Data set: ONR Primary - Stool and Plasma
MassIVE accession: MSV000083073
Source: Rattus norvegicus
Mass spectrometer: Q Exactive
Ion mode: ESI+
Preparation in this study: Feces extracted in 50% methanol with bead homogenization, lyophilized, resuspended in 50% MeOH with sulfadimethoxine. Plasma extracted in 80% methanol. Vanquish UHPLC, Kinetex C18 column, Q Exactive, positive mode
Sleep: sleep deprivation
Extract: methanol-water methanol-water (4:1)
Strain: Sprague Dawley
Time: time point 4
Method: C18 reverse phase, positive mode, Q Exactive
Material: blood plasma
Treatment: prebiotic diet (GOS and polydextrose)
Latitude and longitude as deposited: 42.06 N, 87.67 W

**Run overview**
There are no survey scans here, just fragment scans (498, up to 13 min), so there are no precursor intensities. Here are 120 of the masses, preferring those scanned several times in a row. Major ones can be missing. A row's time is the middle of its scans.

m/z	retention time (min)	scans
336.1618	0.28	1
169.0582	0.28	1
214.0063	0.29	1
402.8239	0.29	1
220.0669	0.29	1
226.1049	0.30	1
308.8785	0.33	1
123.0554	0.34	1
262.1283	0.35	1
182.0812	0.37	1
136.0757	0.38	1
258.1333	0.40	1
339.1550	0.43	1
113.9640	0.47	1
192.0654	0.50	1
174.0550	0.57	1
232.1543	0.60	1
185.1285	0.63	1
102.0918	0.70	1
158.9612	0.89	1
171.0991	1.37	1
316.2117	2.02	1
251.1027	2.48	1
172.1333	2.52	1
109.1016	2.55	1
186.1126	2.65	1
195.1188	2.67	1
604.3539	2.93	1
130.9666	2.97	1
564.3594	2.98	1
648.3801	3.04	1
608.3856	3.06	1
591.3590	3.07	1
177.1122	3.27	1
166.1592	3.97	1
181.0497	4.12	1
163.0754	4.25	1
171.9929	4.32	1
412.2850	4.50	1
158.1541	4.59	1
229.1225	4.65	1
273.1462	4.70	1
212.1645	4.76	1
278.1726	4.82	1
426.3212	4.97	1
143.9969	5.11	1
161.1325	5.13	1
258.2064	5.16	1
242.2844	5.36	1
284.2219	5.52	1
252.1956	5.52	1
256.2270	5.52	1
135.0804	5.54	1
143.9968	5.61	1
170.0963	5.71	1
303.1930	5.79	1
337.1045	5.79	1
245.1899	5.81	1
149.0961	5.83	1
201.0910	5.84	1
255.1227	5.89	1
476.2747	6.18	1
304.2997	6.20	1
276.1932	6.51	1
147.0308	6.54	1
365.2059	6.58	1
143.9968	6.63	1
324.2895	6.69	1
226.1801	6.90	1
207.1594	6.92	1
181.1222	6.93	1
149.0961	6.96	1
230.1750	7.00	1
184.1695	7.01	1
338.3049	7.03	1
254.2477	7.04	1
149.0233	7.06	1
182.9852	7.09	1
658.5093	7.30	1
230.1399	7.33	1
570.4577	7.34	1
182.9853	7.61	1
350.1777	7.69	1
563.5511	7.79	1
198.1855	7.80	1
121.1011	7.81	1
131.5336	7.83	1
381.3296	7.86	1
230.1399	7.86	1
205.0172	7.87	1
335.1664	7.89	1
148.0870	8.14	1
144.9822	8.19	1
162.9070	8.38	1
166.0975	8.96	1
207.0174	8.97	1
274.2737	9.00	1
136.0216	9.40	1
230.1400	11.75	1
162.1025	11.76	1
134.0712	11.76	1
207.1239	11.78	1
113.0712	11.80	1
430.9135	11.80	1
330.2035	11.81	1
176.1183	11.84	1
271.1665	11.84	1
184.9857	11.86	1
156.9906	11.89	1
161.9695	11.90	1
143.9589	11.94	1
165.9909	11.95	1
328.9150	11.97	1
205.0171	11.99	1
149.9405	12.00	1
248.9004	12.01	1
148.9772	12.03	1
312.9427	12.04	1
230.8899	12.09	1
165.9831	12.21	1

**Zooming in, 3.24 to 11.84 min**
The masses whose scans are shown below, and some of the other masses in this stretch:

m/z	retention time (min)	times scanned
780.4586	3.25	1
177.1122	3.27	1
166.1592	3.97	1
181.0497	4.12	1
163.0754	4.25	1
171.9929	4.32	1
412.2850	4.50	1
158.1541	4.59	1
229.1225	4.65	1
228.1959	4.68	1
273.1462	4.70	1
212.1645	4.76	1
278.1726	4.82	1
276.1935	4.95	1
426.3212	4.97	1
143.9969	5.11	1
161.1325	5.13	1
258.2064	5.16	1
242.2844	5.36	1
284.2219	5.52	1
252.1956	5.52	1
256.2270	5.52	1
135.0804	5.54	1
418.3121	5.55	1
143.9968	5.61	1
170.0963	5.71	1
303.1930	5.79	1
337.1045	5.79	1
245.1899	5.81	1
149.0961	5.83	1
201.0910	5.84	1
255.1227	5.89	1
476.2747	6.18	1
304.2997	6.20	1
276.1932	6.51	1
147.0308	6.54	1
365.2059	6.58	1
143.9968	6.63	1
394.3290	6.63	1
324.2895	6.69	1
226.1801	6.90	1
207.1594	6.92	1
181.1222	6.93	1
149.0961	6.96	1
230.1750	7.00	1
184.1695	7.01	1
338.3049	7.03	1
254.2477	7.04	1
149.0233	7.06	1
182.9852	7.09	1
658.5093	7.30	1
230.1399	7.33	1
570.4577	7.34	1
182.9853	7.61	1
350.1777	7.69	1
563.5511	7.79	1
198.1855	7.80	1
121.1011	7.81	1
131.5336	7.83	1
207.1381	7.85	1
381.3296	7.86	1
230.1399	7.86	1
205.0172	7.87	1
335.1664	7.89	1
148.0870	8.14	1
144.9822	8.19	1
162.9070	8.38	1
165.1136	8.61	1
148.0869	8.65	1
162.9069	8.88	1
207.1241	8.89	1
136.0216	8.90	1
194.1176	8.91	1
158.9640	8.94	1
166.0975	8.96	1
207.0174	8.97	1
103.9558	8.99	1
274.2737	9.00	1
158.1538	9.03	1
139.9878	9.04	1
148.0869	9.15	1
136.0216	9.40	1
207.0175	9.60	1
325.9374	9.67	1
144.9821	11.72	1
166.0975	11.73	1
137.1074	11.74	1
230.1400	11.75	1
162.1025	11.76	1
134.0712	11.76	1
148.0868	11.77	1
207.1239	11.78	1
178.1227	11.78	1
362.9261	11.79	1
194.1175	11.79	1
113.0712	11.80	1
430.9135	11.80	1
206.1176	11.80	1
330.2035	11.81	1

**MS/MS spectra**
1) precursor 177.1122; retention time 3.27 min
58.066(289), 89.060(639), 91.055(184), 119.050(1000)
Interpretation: The ion is C8H17O4+. Much of the strong signal is not assigned to this ion.

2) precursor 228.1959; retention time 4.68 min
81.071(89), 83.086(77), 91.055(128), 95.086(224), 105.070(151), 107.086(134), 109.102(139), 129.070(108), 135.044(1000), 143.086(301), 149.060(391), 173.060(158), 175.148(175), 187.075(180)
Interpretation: C13H26NO2+; most likely C13H22O2 as [M+NH4]+. No structure assigned. Much of the strong signal is not assigned to this ion.

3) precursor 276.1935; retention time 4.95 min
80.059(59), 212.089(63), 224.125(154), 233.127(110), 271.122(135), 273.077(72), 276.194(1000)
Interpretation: The ion is C15H27NNaO2+. This ion alone may not settle the call.

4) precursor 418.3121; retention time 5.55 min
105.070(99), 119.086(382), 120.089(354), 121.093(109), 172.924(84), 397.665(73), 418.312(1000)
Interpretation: By mass alone: 119.086 C9H11+, 105.070 C8H9+.

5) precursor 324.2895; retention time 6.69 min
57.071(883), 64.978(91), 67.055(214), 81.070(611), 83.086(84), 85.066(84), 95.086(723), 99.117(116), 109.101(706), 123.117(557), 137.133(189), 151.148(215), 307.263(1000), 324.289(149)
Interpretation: C20H38NO2+; most likely C20H34O2 as [M+NH4]+. No structure assigned.
Peak assignments: 57.071: C4H9+; 67.055: C5H7+; 81.070: C6H9+; 83.086: C6H11+; 85.066: C5H9O+; 95.086: C7H11+; 99.117: C7H15+; 109.101: C8H13+; 123.117: C9H15+; 137.133: C10H17+; 151.148: C11H19+; 307.263: C20H35O2+ loss of NH3; 324.289: precursor

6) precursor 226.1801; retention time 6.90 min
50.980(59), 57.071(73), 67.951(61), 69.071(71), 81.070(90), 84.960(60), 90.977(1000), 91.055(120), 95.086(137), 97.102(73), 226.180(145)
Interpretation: Tentative composition C13H24NO2+. Much of the strong signal is not assigned to this ion.

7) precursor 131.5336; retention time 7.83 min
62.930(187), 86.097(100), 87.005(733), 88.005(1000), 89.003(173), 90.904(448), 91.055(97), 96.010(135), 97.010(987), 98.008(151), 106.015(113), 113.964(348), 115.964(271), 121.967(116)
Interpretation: No annotation.

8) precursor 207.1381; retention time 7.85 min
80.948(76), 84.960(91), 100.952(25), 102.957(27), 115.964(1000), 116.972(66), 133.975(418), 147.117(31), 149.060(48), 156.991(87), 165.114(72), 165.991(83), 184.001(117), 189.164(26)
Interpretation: Tentative composition C13H19O2+. This ion alone may not settle the call. Much of the strong signal is not assigned to this ion.

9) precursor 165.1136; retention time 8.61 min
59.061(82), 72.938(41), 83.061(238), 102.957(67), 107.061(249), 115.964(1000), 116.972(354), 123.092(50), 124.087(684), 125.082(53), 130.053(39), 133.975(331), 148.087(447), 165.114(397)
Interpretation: Tentative composition C8H13N4+.

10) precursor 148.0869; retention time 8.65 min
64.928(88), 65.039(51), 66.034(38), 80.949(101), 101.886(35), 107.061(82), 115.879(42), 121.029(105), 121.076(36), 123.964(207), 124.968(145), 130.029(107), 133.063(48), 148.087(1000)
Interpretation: Tentative composition C8H10N3+.

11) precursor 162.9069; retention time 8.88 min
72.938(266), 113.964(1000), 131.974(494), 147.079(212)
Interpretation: Reads as inorganic or metal-containing ion.

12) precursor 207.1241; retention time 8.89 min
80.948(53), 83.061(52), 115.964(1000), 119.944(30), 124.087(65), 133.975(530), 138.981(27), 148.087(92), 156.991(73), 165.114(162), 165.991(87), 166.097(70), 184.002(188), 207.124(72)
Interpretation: The ion is C10H15N4O+. This ion alone may not settle the call. Much of the strong signal is not assigned to this ion.

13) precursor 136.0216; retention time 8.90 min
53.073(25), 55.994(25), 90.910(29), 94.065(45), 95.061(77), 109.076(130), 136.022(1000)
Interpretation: No confident match or formula.

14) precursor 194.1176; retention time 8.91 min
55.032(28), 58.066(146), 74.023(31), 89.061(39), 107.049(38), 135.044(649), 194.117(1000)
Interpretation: [M]+ of C11H16NO2; best candidate, uncertain: (4-carboxyphenyl)methyl-trimethylazanium, C[N+](C)(C)Cc1ccc(C(=O)O)cc1.
Peak assignments: 58.066: C3H8N+; 74.023: C2H4NO2+; 107.049: C7H7O+ loss of C4H9NO; 135.044: C8H7O2+ loss of C3H9N; 194.117: precursor
Possible structures for C11H16NO2 [M]+ (probability): (4-carboxyphenyl)methyl-trimethylazanium, C[N+](C)(C)Cc1ccc(C(=O)O)cc1, p=0.57; (3-carboxyphenyl)methyl-trimethylazanium, C[N+](C)(C)Cc1cccc(C(=O)O)c1, p=0.06; something else, p=0.37

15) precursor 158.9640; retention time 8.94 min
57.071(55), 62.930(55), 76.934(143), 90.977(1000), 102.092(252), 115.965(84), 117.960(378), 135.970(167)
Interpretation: Reads as salt cluster ion.

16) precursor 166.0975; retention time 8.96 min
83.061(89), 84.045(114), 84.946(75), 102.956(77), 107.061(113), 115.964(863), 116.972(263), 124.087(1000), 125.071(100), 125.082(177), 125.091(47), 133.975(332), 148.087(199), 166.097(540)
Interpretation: The ion is C8H12N3O+. A better scan would help confirm this.

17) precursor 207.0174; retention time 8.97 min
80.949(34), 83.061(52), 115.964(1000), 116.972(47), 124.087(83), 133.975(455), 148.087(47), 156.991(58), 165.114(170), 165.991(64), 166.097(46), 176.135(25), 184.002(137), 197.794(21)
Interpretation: By mass alone: 83.061 C4H7N2+.

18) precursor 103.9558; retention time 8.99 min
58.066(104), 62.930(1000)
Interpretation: Reads as inorganic or metal-containing ion. A better scan would help confirm this.

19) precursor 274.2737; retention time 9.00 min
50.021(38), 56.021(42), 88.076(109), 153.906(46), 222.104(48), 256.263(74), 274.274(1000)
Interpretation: Tentative composition C16H36NO2+.
Peak assignments: 88.076: C4H10NO+; 256.263: C16H34NO+ loss of H2O; 274.274: precursor

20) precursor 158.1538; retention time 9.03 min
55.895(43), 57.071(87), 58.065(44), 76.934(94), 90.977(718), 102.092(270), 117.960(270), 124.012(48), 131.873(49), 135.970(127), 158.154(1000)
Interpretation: C9H20NO+; most likely C9H19NO as [M+H]+. No structure assigned.

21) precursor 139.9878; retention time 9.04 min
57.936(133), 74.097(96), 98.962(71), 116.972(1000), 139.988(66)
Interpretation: Reads as inorganic or metal-containing ion. A better scan would help confirm this.

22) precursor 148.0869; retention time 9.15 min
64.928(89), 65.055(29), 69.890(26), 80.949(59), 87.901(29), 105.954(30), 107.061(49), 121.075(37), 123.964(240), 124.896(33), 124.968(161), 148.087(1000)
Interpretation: Tentative composition C8H10N3+.

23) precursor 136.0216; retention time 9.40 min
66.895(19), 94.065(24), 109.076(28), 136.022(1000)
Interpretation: Tentative composition C7H6NS+.

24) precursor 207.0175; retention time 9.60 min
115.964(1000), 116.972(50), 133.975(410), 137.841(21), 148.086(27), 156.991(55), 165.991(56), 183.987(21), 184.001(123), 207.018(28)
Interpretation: Reads as inorganic or metal-containing ion. A better scan would help confirm this.

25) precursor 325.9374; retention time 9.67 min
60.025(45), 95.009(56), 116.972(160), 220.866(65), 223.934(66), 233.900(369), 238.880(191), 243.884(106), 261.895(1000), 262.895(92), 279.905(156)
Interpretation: Reads as inorganic or metal-containing ion.

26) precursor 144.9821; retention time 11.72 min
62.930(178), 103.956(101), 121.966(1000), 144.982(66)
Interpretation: Reads as inorganic or metal-containing ion.

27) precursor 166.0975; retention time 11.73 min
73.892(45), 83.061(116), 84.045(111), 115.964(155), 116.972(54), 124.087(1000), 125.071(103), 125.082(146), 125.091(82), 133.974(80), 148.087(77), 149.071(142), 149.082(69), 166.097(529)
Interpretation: C8H12N3O+; most likely C8H11N3O as [M+H]+. No structure assigned.
Peak assignments: 83.061: C4H7N2+ loss of C4H5NO; 84.045: C4H6NO+ loss of C4H6N2; 124.087: C6H10N3+ loss of C2H2O; 125.071: C6H9N2O+ loss of C2H3N; 148.087: C8H10N3+ loss of H2O; 149.071: C8H9N2O+ loss of NH3; 166.097: precursor
Possible structures for C8H11N3O [M+H]+ (probability): N-(2,5-dimethylpyrimidin-4-yl)acetamide, CC(=O)Nc1nc(C)ncc1C (in silico), p=0.09; CC(=O)Nc1cnc(C)nc1C (in silico), p=0.04; CC(=O)Nc1nc(C)cnc1C (in silico), p=0.04; something else, p=0.83

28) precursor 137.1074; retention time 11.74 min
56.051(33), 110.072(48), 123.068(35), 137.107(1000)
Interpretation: C8H13N2+; most likely C8H12N2 as [M+H]+. No structure assigned.

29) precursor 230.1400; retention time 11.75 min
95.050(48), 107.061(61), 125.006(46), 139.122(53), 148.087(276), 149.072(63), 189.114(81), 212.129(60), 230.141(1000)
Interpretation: C12H16N5+; most likely C12H15N5 as [M+H]+. No structure assigned. Class: Diazines. A better scan would help confirm this.
Peak assignments: 107.061: C6H7N2+; 148.087: C8H10N3+ loss of C4H6N2; 189.114: C10H13N4+ loss of C2H3N; 230.141: precursor
Possible structures for C12H15N5 [M+H]+ (probability): Cc1cc(Nc2cc(C)nc(C)n2)nc(C)n1, p=0.17; Cc1cc(Nc2nc(C)cc(C)n2)nc(C)n1 (in silico), p=0.05; Cc1cc(C)nc(Nc2nc(C)cc(C)n2)n1, p=0.04; Cc1cc(C)nc(Cc2nc(C)nc(C)n2)n1, p=0.03; something else, p=0.71

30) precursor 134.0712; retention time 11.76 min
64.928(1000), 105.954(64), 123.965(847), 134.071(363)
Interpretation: The ion is C7H8N3+. Much of the strong signal is not assigned to this ion.

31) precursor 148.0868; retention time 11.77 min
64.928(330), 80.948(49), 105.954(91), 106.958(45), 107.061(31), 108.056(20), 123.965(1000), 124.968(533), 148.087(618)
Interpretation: Tentative composition C8H10N3+. Much of the strong signal is not assigned to this ion.

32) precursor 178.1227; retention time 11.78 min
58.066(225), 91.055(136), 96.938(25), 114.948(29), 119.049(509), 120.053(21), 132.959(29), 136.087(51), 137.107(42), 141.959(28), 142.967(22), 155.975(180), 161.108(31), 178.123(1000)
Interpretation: C11H16NO+; most likely C11H16NO as [M]+. No structure assigned.
Peak assignments: 58.066: C3H8N+; 91.055: C7H7+ loss of C4H9NO; 119.049: C8H7O+ loss of C3H9N; 178.123: precursor
Possible structures for C11H16NO [M]+ (probability): trimethyl(phenacyl)azanium, C[N+](C)(C)CC(=O)c1ccccc1, p=0.15; (2-formylphenyl)methyl-trimethylazanium, C[N+](C)(C)Cc1ccccc1C=O, p=0.13; (4-formylphenyl)methyl-trimethylazanium, C[N+](C)(C)Cc1ccc(C=O)cc1, p=0.04; something else, p=0.68

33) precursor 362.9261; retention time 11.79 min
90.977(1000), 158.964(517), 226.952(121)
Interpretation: Reads as salt cluster ion.

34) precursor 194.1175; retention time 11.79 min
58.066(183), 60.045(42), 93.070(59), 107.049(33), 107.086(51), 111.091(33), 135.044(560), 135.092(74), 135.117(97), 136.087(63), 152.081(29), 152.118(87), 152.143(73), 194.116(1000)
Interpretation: Neutral losses: C3H9N to 135.044. By mass alone: 152.118 C8H14N3+, 136.087 C7H10N3+, 135.117 C10H15+, 135.092 C8H11N2+, 107.086 C8H11+, 107.049 C7H7O+, 93.070 C7H9+, 60.045 C2H6NO+.

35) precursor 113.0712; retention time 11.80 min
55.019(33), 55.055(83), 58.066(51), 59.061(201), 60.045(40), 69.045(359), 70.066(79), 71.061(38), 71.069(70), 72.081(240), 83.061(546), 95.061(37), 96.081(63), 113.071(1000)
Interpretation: C5H9N2O+; most likely C5H8N2O as [M+H]+. No structure assigned.
Peak assignments: 55.019: C3H3O+ loss of C2H6N2; 55.055: C4H7+ loss of CH2N2O; 58.066: C3H8N+ loss of C2HNO; 59.061: C2H7N2+ loss of C3H2O; 60.045: C2H6NO+ loss of C3H3N; 69.045: C3H5N2+ loss of C2H4O; 70.066: C4H8N+ loss of HNCO; 71.061: C3H7N2+ loss of C2H2O; 83.061: C4H7N2+ loss of CH2O; 95.061: C5H7N2+ loss of H2O; 113.071: precursor
Possible structures for C5H8N2O [M+H]+ (probability): OCCn1ccnc1, p=0.17; something else, p=0.83

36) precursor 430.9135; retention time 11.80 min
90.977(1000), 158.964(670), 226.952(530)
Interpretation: Reads as salt cluster ion.

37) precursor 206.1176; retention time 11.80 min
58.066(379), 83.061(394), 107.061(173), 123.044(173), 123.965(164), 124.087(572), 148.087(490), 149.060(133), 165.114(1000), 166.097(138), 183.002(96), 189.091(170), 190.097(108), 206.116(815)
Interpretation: Neutral losses: NH3 to 189.091. By mass alone: 166.097 C8H12N3O+, 165.114 C8H13N4+, 148.087 C8H10N3+, 123.044 C7H7O2+, 83.061 C4H7N2+.

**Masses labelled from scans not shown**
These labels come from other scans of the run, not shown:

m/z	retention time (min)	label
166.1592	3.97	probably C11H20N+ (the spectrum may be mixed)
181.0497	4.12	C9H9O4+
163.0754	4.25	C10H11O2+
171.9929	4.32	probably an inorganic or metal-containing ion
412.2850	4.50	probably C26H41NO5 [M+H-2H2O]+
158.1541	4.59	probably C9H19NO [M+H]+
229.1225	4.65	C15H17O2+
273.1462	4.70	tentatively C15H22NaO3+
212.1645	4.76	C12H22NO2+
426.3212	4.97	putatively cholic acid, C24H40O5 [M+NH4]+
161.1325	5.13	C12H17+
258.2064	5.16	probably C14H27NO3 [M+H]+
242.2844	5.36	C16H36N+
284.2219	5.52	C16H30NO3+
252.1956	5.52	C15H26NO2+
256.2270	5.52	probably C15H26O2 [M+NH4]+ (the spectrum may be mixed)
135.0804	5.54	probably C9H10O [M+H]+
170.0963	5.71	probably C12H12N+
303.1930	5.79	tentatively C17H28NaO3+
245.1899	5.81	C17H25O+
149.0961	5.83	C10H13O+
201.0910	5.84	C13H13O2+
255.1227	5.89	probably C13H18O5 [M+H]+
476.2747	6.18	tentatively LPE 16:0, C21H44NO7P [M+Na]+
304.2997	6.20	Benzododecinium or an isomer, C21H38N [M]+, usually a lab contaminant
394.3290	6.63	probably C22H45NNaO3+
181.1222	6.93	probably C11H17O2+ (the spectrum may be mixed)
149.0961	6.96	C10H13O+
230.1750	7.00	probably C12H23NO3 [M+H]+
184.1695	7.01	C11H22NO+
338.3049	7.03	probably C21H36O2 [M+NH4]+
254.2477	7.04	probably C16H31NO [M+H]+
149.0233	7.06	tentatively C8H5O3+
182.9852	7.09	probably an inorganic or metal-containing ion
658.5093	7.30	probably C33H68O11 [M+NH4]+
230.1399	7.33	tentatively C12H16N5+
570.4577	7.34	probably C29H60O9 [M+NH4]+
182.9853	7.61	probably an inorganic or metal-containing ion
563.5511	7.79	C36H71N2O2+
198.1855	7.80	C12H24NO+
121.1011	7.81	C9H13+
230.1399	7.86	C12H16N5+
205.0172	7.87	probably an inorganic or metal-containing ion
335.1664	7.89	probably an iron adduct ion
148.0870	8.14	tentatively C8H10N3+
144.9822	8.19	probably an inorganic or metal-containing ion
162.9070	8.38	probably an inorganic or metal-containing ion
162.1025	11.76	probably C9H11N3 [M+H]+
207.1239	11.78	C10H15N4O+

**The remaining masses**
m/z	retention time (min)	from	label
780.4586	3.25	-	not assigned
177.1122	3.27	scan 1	probably C8H17O4+ (the spectrum may be mixed)
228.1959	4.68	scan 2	probably C13H22O2 [M+NH4]+ (the spectrum may be mixed)
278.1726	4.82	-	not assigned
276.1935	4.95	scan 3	probably C15H27NNaO2+
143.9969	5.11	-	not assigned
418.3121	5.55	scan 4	not assigned
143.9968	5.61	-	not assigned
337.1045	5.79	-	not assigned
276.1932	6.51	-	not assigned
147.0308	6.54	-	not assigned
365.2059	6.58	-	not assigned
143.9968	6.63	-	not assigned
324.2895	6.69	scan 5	probably C20H34O2 [M+NH4]+
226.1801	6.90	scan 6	tentatively C13H24NO2+ (the spectrum may be mixed)
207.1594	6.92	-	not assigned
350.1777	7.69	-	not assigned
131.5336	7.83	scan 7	not assigned
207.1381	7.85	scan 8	tentatively C13H19O2+ (the spectrum may be mixed)
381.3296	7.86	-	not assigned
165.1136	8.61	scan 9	tentatively C8H13N4+
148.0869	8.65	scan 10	tentatively C8H10N3+
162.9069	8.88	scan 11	probably an inorganic or metal-containing ion
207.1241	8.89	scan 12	probably C10H15N4O+ (the spectrum may be mixed)
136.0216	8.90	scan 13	not assigned
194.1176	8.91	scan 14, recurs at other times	tentatively (4-carboxyphenyl)methyl-trimethylazanium, C11H16NO2 [M]+, usually a lab contaminant (perhaps background, or a peak's tail)
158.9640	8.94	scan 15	probably a salt cluster ion
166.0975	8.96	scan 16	probably C8H12N3O+
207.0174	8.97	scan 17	not assigned
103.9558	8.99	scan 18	probably an inorganic or metal-containing ion
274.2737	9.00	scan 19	tentatively C16H36NO2+
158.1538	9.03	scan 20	probably C9H19NO [M+H]+
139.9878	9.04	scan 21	probably an inorganic or metal-containing ion
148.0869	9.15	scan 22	tentatively C8H10N3+
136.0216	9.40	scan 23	tentatively C7H6NS+
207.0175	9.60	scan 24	probably an inorganic or metal-containing ion
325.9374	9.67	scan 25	probably an inorganic or metal-containing ion
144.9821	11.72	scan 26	probably an inorganic or metal-containing ion
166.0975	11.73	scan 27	probably C8H11N3O [M+H]+
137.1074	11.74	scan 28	probably C8H12N2 [M+H]+
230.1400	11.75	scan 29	probably C12H15N5 [M+H]+
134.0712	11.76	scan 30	probably C7H8N3+ (the spectrum may be mixed)
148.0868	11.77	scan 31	tentatively C8H10N3+ (the spectrum may be mixed)
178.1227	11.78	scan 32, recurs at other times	probably C11H16NO [M]+ (perhaps background, or a peak's tail)
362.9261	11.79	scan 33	probably a salt cluster ion
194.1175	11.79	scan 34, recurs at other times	not assigned (perhaps background, or a peak's tail)
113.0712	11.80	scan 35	probably C5H8N2O [M+H]+
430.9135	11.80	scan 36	probably a salt cluster ion
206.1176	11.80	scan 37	not assigned
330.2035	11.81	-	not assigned